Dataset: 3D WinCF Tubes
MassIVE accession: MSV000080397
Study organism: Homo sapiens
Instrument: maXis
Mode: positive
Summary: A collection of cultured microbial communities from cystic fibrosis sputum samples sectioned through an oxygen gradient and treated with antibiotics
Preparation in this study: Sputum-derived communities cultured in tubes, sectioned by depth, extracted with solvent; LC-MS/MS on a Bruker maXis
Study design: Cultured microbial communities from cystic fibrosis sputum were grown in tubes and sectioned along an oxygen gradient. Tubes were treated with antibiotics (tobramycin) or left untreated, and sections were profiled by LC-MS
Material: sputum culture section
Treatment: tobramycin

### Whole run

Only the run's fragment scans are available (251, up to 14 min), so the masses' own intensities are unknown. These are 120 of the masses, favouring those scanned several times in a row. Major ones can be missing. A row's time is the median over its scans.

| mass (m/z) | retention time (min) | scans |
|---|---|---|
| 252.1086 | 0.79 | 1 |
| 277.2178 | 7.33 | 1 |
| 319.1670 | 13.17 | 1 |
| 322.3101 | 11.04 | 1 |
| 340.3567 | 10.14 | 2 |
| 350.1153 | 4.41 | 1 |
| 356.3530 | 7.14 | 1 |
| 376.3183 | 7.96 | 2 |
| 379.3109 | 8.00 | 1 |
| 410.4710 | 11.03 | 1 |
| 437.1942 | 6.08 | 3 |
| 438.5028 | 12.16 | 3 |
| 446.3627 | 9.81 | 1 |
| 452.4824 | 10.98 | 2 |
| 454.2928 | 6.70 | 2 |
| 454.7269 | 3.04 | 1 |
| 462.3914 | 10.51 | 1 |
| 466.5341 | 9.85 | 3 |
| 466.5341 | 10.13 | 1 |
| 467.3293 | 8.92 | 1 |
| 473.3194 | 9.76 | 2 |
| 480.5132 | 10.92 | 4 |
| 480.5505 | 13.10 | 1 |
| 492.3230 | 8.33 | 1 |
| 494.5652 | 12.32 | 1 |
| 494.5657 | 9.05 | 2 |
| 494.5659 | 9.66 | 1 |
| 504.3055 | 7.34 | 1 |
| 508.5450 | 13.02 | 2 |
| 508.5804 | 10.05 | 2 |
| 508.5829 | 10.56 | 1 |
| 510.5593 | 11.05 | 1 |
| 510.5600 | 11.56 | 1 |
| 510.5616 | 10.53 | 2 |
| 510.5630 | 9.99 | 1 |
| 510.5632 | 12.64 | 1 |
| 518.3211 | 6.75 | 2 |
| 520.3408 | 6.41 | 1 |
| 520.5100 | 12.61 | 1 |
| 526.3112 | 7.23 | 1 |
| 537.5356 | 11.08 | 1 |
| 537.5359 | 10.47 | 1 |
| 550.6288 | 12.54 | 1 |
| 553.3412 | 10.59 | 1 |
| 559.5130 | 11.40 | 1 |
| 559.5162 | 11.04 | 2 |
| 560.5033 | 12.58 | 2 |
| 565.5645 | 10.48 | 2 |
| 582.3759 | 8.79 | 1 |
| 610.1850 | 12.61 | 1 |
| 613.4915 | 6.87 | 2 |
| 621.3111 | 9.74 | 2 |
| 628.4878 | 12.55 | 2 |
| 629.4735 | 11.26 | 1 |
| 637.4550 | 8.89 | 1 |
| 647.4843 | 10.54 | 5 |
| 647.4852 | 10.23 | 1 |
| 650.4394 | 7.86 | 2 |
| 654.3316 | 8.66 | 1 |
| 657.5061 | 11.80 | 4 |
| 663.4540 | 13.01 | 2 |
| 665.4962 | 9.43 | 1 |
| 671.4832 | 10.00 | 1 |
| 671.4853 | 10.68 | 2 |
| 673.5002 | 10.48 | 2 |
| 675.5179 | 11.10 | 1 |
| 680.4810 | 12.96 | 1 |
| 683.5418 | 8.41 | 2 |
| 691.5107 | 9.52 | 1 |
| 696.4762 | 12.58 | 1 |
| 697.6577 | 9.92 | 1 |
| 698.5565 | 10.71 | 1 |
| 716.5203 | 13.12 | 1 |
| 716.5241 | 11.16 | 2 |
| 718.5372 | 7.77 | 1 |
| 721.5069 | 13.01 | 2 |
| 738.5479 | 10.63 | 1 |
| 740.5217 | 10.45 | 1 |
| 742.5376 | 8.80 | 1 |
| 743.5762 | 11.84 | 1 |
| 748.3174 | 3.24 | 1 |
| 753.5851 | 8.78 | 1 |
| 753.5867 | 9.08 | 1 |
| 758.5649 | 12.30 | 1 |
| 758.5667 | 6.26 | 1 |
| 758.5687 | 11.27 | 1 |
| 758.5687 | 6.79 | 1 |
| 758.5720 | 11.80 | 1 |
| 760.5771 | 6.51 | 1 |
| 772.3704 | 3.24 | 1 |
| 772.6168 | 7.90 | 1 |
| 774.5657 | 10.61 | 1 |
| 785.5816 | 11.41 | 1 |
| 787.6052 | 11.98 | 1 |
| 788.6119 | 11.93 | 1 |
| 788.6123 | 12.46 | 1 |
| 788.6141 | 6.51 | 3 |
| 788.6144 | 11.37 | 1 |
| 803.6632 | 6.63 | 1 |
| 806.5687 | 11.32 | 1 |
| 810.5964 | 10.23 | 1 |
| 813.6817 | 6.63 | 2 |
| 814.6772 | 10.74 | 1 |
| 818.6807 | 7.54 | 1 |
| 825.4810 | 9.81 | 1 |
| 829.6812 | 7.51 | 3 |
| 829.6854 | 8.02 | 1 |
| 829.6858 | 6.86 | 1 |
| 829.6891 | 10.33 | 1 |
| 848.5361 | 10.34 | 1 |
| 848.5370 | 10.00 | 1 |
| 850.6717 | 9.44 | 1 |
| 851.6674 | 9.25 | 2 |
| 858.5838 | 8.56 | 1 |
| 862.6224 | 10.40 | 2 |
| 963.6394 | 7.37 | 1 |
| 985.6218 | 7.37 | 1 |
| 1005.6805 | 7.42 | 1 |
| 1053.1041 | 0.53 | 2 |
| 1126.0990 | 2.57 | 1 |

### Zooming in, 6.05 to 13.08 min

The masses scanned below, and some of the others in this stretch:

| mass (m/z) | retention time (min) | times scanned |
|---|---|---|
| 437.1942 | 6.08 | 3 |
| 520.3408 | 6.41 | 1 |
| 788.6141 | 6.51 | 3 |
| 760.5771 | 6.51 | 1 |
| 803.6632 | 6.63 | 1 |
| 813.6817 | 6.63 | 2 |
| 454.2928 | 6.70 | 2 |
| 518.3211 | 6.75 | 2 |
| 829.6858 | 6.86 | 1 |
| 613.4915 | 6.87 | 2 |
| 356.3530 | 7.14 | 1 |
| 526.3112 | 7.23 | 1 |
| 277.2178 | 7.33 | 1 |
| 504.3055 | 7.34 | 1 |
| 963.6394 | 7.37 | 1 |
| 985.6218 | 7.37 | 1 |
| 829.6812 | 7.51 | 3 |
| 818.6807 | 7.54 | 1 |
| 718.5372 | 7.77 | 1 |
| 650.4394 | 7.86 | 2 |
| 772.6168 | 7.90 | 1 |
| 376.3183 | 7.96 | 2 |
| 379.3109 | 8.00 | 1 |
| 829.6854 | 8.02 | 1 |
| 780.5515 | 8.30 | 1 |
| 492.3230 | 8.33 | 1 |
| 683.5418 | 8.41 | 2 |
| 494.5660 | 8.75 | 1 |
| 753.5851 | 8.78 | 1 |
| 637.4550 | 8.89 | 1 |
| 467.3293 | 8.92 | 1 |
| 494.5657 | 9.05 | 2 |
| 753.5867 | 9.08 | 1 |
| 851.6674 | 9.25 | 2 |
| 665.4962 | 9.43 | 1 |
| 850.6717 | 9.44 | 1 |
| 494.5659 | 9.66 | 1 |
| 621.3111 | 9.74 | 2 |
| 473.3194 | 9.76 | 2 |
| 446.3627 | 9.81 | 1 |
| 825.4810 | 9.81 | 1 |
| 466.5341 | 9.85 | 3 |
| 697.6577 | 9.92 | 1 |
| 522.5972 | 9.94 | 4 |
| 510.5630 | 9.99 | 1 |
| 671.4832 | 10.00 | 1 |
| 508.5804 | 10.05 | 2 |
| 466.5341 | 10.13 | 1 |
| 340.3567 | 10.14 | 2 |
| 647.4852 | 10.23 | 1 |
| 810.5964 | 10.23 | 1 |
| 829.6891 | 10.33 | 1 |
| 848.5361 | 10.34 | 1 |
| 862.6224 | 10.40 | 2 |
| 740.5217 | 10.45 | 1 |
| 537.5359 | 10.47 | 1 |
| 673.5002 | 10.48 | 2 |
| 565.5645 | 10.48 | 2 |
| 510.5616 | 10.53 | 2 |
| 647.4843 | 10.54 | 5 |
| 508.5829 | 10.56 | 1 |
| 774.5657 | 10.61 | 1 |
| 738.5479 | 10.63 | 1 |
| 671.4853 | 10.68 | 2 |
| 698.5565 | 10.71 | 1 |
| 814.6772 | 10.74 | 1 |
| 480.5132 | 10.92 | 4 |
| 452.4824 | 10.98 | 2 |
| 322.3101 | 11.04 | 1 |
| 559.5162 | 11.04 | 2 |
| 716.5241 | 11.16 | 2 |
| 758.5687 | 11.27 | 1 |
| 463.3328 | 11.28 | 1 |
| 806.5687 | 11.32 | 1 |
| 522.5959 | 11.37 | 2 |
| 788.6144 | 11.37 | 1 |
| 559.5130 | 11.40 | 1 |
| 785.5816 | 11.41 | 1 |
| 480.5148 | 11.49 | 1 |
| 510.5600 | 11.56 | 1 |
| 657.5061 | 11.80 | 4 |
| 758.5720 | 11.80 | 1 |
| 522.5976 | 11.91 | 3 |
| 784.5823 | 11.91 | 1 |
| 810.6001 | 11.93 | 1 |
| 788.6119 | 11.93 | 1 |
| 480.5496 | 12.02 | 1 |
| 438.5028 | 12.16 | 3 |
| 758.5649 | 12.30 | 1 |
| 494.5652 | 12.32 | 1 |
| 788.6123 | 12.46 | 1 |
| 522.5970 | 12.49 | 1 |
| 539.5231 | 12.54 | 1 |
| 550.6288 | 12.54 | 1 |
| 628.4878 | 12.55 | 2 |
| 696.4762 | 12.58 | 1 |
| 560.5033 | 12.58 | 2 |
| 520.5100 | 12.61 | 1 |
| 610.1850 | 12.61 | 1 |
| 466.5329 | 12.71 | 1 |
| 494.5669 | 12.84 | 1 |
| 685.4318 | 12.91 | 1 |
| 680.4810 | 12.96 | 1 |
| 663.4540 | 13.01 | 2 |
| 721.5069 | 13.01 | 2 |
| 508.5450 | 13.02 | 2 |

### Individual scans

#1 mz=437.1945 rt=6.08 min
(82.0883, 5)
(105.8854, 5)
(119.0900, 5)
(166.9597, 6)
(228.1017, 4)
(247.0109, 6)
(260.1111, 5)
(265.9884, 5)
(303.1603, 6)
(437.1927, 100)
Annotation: Best ion formula, uncertain: C24H30NaO6+. This scan alone may not settle the call.

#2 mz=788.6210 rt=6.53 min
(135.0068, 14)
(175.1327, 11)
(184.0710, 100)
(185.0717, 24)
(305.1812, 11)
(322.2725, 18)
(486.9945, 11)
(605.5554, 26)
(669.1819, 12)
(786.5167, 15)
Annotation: Best ion formula, uncertain: C44H87NO8P+. This scan alone may not settle the call.
Peaks: 175.1327 C9H19O3+; 322.2725 C20H36NO2+

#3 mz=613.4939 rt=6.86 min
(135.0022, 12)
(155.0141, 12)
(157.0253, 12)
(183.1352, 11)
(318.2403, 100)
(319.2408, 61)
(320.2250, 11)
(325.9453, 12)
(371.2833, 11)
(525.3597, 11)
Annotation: No confident match or formula.

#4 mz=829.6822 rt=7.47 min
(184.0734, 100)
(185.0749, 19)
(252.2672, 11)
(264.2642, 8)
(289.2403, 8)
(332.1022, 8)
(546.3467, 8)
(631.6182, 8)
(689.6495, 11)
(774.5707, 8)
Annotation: Best ion formula, uncertain: C47H94N2O7P+.
Peaks: 252.2672 C17H34N+

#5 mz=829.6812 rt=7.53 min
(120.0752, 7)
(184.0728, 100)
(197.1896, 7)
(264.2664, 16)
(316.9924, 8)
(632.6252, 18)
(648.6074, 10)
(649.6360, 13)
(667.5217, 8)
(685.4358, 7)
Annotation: Best ion formula, uncertain: C47H94N2O7P+.
Peaks: 197.1896 C13H25O+; 264.2664 C18H34N+

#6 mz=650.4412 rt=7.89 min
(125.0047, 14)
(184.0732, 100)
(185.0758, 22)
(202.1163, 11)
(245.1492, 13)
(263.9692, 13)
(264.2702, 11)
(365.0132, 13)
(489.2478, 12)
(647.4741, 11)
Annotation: C33H65NO9P+; most likely C33H64NO9P as [M+H]+. No structure assigned.

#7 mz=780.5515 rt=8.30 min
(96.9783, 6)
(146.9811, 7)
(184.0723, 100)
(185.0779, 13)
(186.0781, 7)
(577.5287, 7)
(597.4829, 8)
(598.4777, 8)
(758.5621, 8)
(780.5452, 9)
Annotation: Probably PC 36:5, C44H78NO8P, as [M+H]+.

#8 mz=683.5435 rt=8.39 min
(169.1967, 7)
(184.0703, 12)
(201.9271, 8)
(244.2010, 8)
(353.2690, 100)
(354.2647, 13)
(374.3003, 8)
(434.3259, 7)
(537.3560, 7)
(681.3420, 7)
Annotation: Composition C38H76NaO8+; not identified further. This scan alone may not settle the call.
Peaks: 353.2690 C21H37O4+

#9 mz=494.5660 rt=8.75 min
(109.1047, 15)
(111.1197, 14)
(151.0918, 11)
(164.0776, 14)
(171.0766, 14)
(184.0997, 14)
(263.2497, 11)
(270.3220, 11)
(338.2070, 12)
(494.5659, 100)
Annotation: Best ion formula, uncertain: C34H72N+. This scan alone may not settle the call. Some main peaks are unassigned, so the spectrum may be mixed.

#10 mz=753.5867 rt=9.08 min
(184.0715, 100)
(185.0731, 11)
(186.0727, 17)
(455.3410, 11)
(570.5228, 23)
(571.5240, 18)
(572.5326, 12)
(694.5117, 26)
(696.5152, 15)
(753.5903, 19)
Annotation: Best ion formula, uncertain: C43H82N2O6P+. This scan alone may not settle the call.
Peaks: 455.3410 C25H48N2O3P+; 570.5228 C38H68NO2+; 694.5117 C40H73NO6P+ (C3H9N lost); 753.5903 C43H82N2O6P+ precursor

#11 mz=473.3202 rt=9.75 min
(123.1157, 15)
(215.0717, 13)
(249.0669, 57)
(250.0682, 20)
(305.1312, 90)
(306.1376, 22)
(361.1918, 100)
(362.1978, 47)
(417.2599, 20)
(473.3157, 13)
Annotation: C29H46O3P+; most likely C29H45O3P as [M+H]+. No structure assigned. Likely class: Benzene and substituted derivatives. This scan alone may not settle the call.
Candidates for C29H45O3P [M+H]+, with the chance of each: CC(C)(C)c1ccc(OP(C)(=O)Oc2ccc(C(C)(C)C)cc2C(C)(C)C)c(C(C)(C)C)c1 (22%); bis(2,4-ditert-butylphenyl) methyl phosphite, COP(Oc1ccc(C(C)(C)C)cc1C(C)(C)C)Oc1ccc(C(C)(C)C)cc1C(C)(C)C (12%); Cc1cc(C(C)(C)C)c(OP(O)Oc2ccc(C(C)(C)C)cc2C(C)(C)C)c(C(C)(C)C)c1 (10%); other (56%)
Peaks: 123.1157 C9H15+; 305.1312 C17H22O3P+; 361.1918 C21H30O3P+; 473.3157 C29H46O3P+ precursor

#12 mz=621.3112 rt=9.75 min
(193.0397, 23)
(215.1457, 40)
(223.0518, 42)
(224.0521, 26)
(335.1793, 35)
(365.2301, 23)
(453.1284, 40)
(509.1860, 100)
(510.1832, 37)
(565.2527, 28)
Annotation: Composition C33H51O7P2+; not identified further. This scan alone may not settle the call.

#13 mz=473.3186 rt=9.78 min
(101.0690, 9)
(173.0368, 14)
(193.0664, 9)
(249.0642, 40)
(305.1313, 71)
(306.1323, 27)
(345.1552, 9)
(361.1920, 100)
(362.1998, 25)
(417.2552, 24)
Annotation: C29H46O3P+; most likely C29H45O3P as [M+H]+. No structure assigned. Likely class: Benzene and substituted derivatives.
Candidates for C29H45O3P [M+H]+, with the chance of each: CC(C)(C)c1ccc(OP(C)(=O)Oc2ccc(C(C)(C)C)cc2C(C)(C)C)c(C(C)(C)C)c1 (25%); bis(2,4-ditert-butylphenyl) methyl phosphite, COP(Oc1ccc(C(C)(C)C)cc1C(C)(C)C)Oc1ccc(C(C)(C)C)cc1C(C)(C)C (14%); Cc1cc(C(C)(C)C)c(OP(O)Oc2ccc(C(C)(C)C)cc2C(C)(C)C)c(C(C)(C)C)c1 (11%); other (50%)
Peaks: 305.1313 C17H22O3P+; 361.1920 C21H30O3P+; 417.2552 C25H38O3P+ (C4H8 lost)

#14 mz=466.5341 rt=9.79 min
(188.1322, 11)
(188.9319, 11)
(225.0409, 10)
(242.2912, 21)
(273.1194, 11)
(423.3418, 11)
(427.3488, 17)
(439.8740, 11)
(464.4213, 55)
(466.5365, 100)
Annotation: Best ion formula, uncertain: C32H68N+. Some main peaks are unassigned, so the spectrum may be mixed.

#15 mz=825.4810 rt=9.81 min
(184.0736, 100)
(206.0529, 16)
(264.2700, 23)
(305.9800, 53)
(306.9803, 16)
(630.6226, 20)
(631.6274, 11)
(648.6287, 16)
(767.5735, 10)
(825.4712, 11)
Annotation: No confident match or formula.

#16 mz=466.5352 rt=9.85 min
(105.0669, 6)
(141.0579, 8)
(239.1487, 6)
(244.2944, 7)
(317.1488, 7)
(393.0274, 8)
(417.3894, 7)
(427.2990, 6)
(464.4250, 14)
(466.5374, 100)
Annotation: Best ion formula, uncertain: C32H68N+. This scan alone may not settle the call.

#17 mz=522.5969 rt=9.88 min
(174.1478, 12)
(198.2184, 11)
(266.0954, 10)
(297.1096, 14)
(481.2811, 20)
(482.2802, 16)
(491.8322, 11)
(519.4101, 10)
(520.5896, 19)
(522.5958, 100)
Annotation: Best ion formula, uncertain: C36H76N+.

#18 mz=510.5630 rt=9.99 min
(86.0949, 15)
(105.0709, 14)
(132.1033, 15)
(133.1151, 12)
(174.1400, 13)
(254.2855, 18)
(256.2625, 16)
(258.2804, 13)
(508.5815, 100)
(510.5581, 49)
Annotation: Fragments with one fitting formula: 86.0949 C5H12N+.

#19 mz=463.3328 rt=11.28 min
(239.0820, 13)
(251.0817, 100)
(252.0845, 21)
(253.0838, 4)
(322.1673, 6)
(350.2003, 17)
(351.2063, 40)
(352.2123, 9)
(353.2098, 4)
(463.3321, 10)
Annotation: Tentatively 1,4-bis(octylamino)anthracene-9,10-dione, CCCCCCCCNc1ccc(NCCCCCCCC)c2c1C(=O)c1ccccc1C2=O or a related isomer (C30H42N2O2, [M+H]+). Likely class: Anthracenes.
Candidates for C30H42N2O2 [M+H]+, with the chance of each: 1,4-bis(octylamino)anthracene-9,10-dione, CCCCCCCCNc1ccc(NCCCCCCCC)c2c1C(=O)c1ccccc1C2=O (26%); 1,4-bis(2-ethylhexylamino)anthracene-9,10-dione, CCCCC(CC)CNc1ccc(NCC(CC)CCCC)c2c1C(=O)c1ccccc1C2=O (26%); other (48%)
Peaks: 239.0820 C14H11N2O2+; 251.0817 C15H11N2O2+; 351.2063 C22H27N2O2+; 463.3321 C30H43N2O2+ precursor

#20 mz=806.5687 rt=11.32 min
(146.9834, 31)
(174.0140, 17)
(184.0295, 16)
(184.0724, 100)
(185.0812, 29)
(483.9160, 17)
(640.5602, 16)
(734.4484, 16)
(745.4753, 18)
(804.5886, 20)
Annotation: Probably PC 38:6, C46H80NO8P, as [M+H]+.
Peaks: 146.9834 C4H4O4P+; 185.0812 C9H13O4+

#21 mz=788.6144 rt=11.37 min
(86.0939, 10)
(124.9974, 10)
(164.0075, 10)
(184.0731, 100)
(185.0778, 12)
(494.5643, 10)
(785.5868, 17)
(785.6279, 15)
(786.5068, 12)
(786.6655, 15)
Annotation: C44H87NO8P+; most likely C44H86NO8P as [M+H]+. No structure assigned. Likely class: Glycerophospholipids.
Peaks: 494.5643 C34H72N+

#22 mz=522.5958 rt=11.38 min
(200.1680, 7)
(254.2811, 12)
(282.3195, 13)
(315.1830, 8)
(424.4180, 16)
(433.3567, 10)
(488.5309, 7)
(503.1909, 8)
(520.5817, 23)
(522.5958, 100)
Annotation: Best ion formula, uncertain: C36H76N+.

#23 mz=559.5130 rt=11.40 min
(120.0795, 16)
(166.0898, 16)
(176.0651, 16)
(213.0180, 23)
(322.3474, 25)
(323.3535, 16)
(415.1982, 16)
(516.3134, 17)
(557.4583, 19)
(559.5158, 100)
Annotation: Best ion formula, uncertain: C34H68N2NaO2+. This ion alone may not settle the call. Some main peaks are unassigned, so the spectrum may be mixed.

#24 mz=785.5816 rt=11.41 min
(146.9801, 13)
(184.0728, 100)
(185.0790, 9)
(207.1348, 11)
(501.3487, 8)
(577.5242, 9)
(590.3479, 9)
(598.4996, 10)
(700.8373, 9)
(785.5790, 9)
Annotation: Probably SM 38:4;O4, C43H81N2O8P, as [M+H]+.
Peaks: 207.1348 C8H19N2O4+; 785.5790 C43H82N2O8P+ precursor

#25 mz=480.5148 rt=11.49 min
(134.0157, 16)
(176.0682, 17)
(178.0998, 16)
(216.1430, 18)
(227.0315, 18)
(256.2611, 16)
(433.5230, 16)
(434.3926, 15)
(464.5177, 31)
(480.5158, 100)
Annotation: Best ion formula, uncertain: C32H66NO+.

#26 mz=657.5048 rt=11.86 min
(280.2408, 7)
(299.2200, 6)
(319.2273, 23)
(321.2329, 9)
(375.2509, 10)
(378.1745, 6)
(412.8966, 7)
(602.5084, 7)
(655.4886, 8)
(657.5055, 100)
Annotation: Best ion formula, uncertain: C39H70NaO6+. This ion alone may not settle the call.

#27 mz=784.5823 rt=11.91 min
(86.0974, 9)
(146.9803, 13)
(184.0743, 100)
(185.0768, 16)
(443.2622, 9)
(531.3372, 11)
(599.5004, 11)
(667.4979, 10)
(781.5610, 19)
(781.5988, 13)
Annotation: C44H83NO8P+; most likely C44H82NO8P as [M+H]+. No structure assigned. Likely class: Glycerophospholipids.
Peaks: 86.0974 C5H12N+; 599.5004 C39H67O4+

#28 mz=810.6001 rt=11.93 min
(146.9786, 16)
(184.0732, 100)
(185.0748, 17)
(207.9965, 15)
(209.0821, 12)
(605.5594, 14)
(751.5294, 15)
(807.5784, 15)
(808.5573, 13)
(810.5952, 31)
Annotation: Probably PC 38:4, C46H84NO8P, as [M+H]+.
Peaks: 751.5294 C43H76O8P+ (C3H9N lost); 810.5952 C46H85NO8P+ precursor

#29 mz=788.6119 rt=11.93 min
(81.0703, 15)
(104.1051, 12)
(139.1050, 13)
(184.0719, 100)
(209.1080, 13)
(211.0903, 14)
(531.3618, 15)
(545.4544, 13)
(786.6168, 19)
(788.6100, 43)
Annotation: Tentatively the lipid PC 36:1 (C44H86NO8P, [M+H]+).

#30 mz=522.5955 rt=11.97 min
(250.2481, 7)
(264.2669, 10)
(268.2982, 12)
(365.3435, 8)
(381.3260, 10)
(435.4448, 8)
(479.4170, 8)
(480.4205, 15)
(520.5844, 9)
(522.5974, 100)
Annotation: Best ion formula, uncertain: C36H76N+. This scan alone may not settle the call.

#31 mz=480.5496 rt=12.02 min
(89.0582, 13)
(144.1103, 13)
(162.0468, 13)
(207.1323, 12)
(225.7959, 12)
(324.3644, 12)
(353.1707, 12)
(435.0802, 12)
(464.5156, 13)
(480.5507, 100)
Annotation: Best ion formula, uncertain: C33H70N+.

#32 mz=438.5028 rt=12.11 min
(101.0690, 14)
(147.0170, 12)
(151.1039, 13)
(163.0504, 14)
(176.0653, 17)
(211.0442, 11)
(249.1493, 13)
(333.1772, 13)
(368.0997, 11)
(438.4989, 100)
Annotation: Best ion formula, uncertain: C30H64N+. This scan alone may not settle the call. Some main peaks are unassigned, so the spectrum may be mixed.

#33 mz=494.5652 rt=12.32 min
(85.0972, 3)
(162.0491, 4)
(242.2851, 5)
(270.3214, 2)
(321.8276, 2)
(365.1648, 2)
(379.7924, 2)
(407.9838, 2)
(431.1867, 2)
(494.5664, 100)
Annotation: Best ion formula, uncertain: C34H72N+.

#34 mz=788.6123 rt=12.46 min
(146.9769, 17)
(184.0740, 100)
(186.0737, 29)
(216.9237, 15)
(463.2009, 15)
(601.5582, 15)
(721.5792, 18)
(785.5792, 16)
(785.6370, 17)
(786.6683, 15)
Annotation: Tentatively the lipid PC 36:1 (C44H86NO8P, [M+H]+).

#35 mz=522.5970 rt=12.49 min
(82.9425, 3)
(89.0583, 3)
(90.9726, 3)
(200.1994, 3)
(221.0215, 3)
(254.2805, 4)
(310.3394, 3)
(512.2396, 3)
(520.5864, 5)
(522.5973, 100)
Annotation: Best ion formula, uncertain: C36H76N+.

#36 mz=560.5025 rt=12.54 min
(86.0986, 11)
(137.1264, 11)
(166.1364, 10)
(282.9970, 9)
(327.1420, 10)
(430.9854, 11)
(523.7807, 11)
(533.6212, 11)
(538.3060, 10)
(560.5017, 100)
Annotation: Composition C34H67NNaO3+; not identified further. This ion alone may not settle the call.

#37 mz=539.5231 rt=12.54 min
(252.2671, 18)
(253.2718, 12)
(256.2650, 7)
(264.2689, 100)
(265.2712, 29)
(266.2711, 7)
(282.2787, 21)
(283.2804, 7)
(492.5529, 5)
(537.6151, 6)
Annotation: Tentatively the lipid Cer 34:1;O2 (C34H67NO3, [M+H]+). What was isolated is the M+1 isotope of that ion.

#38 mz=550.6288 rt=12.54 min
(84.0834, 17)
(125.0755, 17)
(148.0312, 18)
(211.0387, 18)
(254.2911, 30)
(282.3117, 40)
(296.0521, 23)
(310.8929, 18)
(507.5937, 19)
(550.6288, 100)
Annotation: Best ion formula, uncertain: C38H80N+. Some main peaks are unassigned, so the spectrum may be mixed.

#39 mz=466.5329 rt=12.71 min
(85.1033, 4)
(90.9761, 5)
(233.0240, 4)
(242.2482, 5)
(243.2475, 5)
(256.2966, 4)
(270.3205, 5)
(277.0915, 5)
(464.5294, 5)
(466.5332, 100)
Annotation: Best ion formula, uncertain: C32H68N+.

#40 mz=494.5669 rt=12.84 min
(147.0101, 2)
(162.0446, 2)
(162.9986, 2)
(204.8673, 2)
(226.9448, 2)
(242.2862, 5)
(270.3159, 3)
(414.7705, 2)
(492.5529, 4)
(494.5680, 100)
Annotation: Best ion formula, uncertain: C34H72N+. This scan alone may not settle the call.

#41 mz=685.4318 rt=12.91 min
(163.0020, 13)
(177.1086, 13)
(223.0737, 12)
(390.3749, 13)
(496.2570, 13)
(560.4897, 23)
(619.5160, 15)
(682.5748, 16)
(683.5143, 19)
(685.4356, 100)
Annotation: Composition C42H63NaO4P+; not identified further. This ion alone may not settle the call. Some main peaks are unassigned, so the spectrum may be mixed.

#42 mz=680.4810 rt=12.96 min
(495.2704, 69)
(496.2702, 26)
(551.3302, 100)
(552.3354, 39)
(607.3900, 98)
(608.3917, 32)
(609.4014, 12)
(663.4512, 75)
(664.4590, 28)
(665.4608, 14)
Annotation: Likely Tris(2,4-di-tert-butylphenyl)phosphate, CC(C)(C)c1ccc(OP(=O)(Oc2ccc(C(C)(C)C)cc2C(C)(C)C)Oc2ccc(C(C)(C)C)cc2C(C)(C)C)c(C(C)(C)C)c1 (C42H63O4P, [M+NH4]+). Likely class: Organic phosphoric acids and derivatives.
Candidates for C42H63O4P [M+NH4]+, with the chance of each: Tris(2,4-di-tert-butylphenyl)phosphate, CC(C)(C)c1ccc(OP(=O)(Oc2ccc(C(C)(C)C)cc2C(C)(C)C)Oc2ccc(C(C)(C)C)cc2C(C)(C)C)c(C(C)(C)C)c1 (80%); other (20%)
Peaks: 551.3302 C34H48O4P+; 607.3900 C38H56O4P+ (C4H11N lost); 609.4014 C38H58O4P+ (C4H9N lost); 663.4512 C42H64O4P+ (NH3 lost)

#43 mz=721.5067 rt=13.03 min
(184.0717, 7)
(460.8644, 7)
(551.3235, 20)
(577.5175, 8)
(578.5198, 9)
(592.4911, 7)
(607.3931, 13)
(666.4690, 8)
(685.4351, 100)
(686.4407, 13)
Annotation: Best ion formula, uncertain: C38H74O10P+. This scan alone may not settle the call. Some main peaks are unassigned, so the spectrum may be mixed.

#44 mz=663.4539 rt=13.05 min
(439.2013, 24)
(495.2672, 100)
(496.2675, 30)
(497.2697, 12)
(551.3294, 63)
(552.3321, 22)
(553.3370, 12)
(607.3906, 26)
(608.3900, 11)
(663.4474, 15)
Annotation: Comes out with scan 42, and the two masses fit one molecule, C42H63O4P, as [M+NH4]+ there and [M+H]+ here. Likely Tris(2,4-di-tert-butylphenyl)phosphate, CC(C)(C)c1ccc(OP(=O)(Oc2ccc(C(C)(C)C)cc2C(C)(C)C)Oc2ccc(C(C)(C)C)cc2C(C)(C)C)c(C(C)(C)C)c1 (C42H63O4P, [M+H]+). Likely class: Organic phosphoric acids and derivatives.
Candidates for C42H63O4P [M+H]+, with the chance of each: Tris(2,4-di-tert-butylphenyl)phosphate, CC(C)(C)c1ccc(OP(=O)(Oc2ccc(C(C)(C)C)cc2C(C)(C)C)Oc2ccc(C(C)(C)C)cc2C(C)(C)C)c(C(C)(C)C)c1 (80%); other (20%)
Peaks: 439.2013 C26H32O4P+; 495.2672 C30H40O4P+; 551.3294 C34H48O4P+; 607.3906 C38H56O4P+ (C4H8 lost); 663.4474 C42H64O4P+ precursor

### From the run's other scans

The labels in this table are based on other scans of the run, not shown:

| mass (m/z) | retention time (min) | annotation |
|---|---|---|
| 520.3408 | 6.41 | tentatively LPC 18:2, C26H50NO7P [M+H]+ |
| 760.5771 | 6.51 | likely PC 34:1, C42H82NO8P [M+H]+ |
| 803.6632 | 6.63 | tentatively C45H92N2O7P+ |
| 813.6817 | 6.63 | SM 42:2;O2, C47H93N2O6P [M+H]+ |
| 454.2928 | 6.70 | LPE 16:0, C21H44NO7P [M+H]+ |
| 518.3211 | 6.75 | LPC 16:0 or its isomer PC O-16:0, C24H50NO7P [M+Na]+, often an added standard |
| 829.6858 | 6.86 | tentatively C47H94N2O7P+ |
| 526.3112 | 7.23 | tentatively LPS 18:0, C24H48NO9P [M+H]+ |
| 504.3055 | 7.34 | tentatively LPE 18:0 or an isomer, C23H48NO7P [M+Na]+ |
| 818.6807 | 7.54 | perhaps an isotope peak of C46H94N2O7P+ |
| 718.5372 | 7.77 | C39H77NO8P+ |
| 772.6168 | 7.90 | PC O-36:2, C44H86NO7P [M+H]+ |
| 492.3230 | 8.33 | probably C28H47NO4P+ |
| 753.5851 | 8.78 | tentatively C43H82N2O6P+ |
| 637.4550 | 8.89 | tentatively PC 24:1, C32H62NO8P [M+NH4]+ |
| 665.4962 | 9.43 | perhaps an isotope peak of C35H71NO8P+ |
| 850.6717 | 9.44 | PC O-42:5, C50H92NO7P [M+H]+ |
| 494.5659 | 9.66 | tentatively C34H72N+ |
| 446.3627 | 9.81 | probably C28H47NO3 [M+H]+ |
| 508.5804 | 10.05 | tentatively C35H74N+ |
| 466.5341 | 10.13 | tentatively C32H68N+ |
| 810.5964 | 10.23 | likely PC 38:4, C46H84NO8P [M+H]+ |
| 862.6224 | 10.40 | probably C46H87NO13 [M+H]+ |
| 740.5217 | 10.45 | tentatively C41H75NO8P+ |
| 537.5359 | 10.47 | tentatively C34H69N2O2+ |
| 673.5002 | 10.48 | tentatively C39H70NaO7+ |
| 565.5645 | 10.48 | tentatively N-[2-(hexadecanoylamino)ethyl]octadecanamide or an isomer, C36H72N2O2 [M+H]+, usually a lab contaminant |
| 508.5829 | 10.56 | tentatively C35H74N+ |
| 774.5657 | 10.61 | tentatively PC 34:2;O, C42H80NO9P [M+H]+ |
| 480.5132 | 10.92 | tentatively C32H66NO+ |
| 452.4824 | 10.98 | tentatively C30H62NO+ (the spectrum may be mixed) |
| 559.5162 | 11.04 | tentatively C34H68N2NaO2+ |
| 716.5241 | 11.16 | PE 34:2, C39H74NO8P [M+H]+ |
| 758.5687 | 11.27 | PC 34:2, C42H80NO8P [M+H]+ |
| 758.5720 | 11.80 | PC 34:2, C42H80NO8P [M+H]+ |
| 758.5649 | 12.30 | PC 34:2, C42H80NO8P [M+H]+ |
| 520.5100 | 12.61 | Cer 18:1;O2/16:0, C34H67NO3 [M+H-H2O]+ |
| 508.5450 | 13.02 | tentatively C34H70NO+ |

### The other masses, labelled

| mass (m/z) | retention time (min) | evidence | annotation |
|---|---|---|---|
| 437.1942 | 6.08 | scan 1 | tentatively C24H30NaO6+ |
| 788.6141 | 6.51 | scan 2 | tentatively C44H87NO8P+ |
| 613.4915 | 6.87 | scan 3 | no label |
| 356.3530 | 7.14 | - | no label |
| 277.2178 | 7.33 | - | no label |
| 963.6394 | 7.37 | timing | probably [2M+H]+ of the molecule that gives 504.3055 (tentatively LPE 18:0 or an isomer) |
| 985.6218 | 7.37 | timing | probably [2M+Na]+ of the molecule that gives 504.3055 (tentatively LPE 18:0 or an isomer) |
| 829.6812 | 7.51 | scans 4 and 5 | tentatively C47H94N2O7P+ |
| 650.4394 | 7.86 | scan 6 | probably C33H64NO9P [M+H]+ |
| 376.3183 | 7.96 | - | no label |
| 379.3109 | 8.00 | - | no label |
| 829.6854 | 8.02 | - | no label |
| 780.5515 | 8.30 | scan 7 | likely PC 36:5, C44H78NO8P [M+H]+ |
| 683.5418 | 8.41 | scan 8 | probably C38H76NaO8+ |
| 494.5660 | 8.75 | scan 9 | tentatively C34H72N+ (the spectrum may be mixed) |
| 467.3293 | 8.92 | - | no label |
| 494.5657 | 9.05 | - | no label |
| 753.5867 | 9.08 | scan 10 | tentatively C43H82N2O6P+ |
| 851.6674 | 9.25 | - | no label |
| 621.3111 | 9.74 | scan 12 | probably C33H51O7P2+ |
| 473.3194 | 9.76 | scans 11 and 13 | probably C29H45O3P [M+H]+ |
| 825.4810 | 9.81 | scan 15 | no label |
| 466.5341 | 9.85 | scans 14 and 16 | tentatively C32H68N+ (the spectrum may be mixed) |
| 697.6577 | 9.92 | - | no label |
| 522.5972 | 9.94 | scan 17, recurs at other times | tentatively C36H76N+ (perhaps background, or a peak's tail) |
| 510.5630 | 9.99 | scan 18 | no label |
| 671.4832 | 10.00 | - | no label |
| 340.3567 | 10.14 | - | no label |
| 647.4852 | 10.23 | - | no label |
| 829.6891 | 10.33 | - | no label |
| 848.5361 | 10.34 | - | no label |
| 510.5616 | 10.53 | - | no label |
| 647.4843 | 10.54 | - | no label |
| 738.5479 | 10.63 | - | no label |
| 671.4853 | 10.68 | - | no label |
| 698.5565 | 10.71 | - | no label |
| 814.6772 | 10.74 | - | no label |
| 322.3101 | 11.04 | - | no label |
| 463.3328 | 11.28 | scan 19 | tentatively 1,4-bis(octylamino)anthracene-9,10-dione or an isomer, C30H42N2O2 [M+H]+, usually a lab contaminant |
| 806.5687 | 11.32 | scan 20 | likely PC 38:6, C46H80NO8P [M+H]+ |
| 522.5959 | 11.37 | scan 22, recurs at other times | tentatively C36H76N+ (perhaps background, or a peak's tail) |
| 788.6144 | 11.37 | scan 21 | probably C44H86NO8P [M+H]+ |
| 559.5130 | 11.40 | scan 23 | tentatively C34H68N2NaO2+ (the spectrum may be mixed) |
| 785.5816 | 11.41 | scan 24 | likely SM 38:4;O4, C43H81N2O8P [M+H]+ |
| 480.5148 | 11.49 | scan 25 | tentatively C32H66NO+ |
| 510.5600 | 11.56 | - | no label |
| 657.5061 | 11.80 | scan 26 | tentatively C39H70NaO6+ |
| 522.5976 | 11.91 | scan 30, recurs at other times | tentatively C36H76N+ (perhaps background, or a peak's tail) |
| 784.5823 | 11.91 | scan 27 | probably C44H82NO8P [M+H]+ |
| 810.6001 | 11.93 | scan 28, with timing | likely PC 38:4, C46H84NO8P [M+H]+, though it may just be [M+Na]+ of the molecule that gives 788.6119 (tentatively PC 36:1) |
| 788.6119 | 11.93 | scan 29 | tentatively PC 36:1, C44H86NO8P [M+H]+ |
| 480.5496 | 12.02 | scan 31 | tentatively C33H70N+ |
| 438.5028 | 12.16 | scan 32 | tentatively C30H64N+ (the spectrum may be mixed) |
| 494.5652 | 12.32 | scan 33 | tentatively C34H72N+ |
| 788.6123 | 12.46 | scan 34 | tentatively PC 36:1, C44H86NO8P [M+H]+ |
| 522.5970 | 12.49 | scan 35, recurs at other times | tentatively C36H76N+ (perhaps background, or a peak's tail) |
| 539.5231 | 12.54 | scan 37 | perhaps an isotope peak of C34H68NO3+ |
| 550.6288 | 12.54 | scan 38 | tentatively C38H80N+ (the spectrum may be mixed) |
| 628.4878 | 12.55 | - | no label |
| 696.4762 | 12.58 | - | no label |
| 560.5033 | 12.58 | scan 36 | probably C34H67NNaO3+ |
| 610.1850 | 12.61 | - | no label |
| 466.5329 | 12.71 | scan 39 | tentatively C32H68N+ |
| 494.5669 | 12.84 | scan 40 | tentatively C34H72N+ |
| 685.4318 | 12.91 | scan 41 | probably C42H63NaO4P+ (the spectrum may be mixed) |
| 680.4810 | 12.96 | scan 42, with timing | probably [M+NH4]+ of the molecule that gives 663.4540 (likely Tris(2,4-di-tert-butylphenyl)phosphate), usually a lab contaminant |
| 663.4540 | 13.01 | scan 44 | likely Tris(2,4-di-tert-butylphenyl)phosphate, C42H63O4P [M+H]+, usually a lab contaminant |
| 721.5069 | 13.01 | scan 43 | tentatively C38H74O10P+ (the spectrum may be mixed) |

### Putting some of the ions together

- At 7.34 min, 3 masses probably come from one molecule, tentatively LPE 18:0 or an isomer (C23H48NO7P): 504.3055 [M+Na]+, 963.6394 [2M+H]+ and 985.6218 [2M+Na]+.
- At 13.01 min, 2 masses probably come from one molecule, likely Tris(2,4-di-tert-butylphenyl)phosphate (C42H63O4P), usually a lab contaminant: 663.4540 [M+H]+ and 680.4810 [M+NH4]+.